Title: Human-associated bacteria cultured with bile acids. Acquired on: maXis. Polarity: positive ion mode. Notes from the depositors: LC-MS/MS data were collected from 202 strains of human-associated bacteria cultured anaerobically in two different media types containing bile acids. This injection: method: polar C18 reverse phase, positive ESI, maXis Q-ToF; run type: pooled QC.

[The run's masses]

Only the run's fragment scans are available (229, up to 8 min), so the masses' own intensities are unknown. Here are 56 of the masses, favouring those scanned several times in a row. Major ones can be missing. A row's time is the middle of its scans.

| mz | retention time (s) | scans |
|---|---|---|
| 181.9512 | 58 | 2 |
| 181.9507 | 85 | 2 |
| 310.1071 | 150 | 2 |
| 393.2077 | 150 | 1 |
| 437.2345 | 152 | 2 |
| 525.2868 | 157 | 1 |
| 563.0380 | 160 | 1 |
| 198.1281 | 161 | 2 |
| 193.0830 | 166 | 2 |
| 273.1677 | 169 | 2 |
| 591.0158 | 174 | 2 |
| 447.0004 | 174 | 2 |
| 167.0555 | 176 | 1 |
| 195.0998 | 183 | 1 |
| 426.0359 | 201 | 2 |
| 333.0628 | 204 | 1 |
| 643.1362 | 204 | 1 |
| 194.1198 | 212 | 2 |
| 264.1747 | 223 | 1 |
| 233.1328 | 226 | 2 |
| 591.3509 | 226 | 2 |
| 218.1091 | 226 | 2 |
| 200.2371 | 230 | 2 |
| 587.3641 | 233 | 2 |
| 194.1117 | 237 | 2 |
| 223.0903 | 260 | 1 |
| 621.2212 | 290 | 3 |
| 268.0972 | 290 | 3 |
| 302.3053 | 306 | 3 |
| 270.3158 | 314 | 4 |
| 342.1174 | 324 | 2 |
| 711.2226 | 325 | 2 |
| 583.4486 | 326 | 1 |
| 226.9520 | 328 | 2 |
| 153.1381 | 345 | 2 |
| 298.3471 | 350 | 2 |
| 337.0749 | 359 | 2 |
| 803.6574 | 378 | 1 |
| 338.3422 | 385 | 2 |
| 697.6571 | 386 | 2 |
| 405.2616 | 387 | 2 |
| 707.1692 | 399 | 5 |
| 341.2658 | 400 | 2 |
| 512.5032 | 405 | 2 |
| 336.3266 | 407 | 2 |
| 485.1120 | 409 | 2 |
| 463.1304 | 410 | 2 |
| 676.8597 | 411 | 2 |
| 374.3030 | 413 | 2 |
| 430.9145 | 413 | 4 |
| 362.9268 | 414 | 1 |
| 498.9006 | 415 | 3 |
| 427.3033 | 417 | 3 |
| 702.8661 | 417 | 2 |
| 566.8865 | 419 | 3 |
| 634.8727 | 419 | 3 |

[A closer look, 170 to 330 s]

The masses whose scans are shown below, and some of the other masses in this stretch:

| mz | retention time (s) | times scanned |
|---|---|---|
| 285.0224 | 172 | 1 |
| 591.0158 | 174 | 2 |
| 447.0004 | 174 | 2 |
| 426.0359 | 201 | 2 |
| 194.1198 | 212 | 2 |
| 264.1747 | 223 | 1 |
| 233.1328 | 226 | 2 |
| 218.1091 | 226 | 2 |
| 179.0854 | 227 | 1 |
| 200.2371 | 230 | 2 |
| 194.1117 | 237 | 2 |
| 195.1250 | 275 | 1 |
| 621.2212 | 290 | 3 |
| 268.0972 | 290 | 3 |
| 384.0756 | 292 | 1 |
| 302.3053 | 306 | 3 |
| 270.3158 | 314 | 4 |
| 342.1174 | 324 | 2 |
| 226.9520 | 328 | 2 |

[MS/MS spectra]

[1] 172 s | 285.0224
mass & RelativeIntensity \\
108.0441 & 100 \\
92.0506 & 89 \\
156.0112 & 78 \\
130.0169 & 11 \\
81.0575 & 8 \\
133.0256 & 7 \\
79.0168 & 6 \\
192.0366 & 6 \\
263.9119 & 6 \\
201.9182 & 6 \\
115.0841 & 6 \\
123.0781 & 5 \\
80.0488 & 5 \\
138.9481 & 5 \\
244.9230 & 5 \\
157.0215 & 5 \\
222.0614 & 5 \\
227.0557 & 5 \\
Likely Sulfachloropyridazine, Nc1ccc(S(=O)(=O)Nc2ccc(Cl)nn2)cc1 (C10H9ClN4O2S, [M+H]+). Estimated probability 0.80. Class: Benzene and substituted derivatives.
Assigned peaks:
  80.0488: C5H6N+
  108.0441: C6H6NO+ loss of C4H4ClN3OS
  130.0169: C4H5ClN3+ from *Nc1ccc(Cl)nn1
  156.0112: C6H6NO2S+ from *S(=O)(=O)c1ccc(N)cc1
Possible structures for C10H9ClN4O2S [M+H]+ (probability):
  Sulfachloropyridazine, Nc1ccc(S(=O)(=O)Nc2ccc(Cl)nn2)cc1 (80%)
  Sulfaclozine, Nc1ccc(S(=O)(=O)Nc2cncc(Cl)n2)cc1 (6%)
  none of these (14%)

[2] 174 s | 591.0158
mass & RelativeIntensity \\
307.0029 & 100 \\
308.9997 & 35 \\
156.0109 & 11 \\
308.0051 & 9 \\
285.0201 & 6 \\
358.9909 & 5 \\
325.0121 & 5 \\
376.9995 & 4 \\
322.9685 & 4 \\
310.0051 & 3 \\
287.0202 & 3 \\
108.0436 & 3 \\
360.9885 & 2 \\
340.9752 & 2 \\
Comes out with scan 1, and the two masses fit one molecule, C10H9ClN4O2S, as [M+H]+ there and [2M+Na]+ here. That would make the ion C20H18Cl2N8NaO4S2+.

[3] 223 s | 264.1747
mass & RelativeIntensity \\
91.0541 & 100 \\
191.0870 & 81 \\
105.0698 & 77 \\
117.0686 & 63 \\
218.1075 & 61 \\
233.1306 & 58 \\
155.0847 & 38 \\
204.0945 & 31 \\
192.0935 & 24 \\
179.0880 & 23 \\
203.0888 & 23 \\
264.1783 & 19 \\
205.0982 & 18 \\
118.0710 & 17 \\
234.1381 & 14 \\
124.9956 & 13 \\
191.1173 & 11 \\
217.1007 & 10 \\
Composition C19H22N+; not identified further. A better scan would help confirm this.

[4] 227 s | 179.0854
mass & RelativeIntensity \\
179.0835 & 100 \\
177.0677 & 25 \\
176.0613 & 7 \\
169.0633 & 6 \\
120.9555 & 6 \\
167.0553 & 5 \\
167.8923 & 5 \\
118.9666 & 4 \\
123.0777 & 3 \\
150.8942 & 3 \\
Composition C14H11+; not identified further. A better scan would help confirm this.

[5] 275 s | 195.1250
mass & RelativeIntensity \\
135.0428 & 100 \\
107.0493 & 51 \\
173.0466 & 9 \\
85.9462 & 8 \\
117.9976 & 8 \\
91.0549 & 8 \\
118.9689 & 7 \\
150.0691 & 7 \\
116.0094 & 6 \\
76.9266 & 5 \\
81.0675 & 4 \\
Formula: undetermined. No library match.

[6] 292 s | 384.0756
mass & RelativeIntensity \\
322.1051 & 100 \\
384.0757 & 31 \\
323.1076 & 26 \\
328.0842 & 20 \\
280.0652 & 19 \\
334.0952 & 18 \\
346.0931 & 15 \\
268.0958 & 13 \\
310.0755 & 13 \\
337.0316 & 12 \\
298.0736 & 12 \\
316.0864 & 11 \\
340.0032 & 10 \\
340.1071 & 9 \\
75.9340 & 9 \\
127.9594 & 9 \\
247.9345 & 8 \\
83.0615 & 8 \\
Precursor loses C2H2O3 to 310.0755, C3H2O3 to 298.0736. Candidate ion formulas, none certain: C16H18NO8S+, score 0.20. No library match.

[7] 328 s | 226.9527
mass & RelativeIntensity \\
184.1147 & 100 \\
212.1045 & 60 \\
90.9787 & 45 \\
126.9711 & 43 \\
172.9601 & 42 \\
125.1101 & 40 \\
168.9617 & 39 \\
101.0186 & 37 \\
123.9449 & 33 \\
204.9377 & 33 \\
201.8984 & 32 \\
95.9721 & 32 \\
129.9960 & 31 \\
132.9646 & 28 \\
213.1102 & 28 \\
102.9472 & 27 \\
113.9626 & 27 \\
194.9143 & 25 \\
Reads as salt cluster ion. Estimated probability 0.65.

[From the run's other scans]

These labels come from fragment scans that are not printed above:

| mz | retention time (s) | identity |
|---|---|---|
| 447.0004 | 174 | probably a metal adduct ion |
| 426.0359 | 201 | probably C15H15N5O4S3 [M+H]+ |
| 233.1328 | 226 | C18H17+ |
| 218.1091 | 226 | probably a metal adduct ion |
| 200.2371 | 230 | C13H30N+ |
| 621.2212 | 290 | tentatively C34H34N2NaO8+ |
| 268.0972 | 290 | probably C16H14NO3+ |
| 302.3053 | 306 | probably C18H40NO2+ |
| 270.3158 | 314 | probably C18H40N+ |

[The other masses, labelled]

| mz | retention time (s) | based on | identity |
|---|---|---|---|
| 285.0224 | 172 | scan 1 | likely Sulfachloropyridazine, C10H9ClN4O2S [M+H]+, often an added standard |
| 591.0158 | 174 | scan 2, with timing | probably [2M+Na]+ of the molecule that gives 285.0224 (likely Sulfachloropyridazine), often an added standard |
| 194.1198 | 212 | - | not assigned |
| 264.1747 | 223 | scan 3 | probably C19H22N+ |
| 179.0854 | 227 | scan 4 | probably C14H11+ |
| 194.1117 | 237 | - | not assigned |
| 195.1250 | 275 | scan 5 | not assigned |
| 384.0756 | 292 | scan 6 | not assigned |
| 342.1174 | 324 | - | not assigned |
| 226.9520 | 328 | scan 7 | probably a salt cluster ion |

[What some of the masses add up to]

- At 172 s, 2 masses probably come from one molecule, likely Sulfachloropyridazine (C10H9ClN4O2S), often an added standard: 285.0224 [M+H]+ and 591.0158 [2M+Na]+.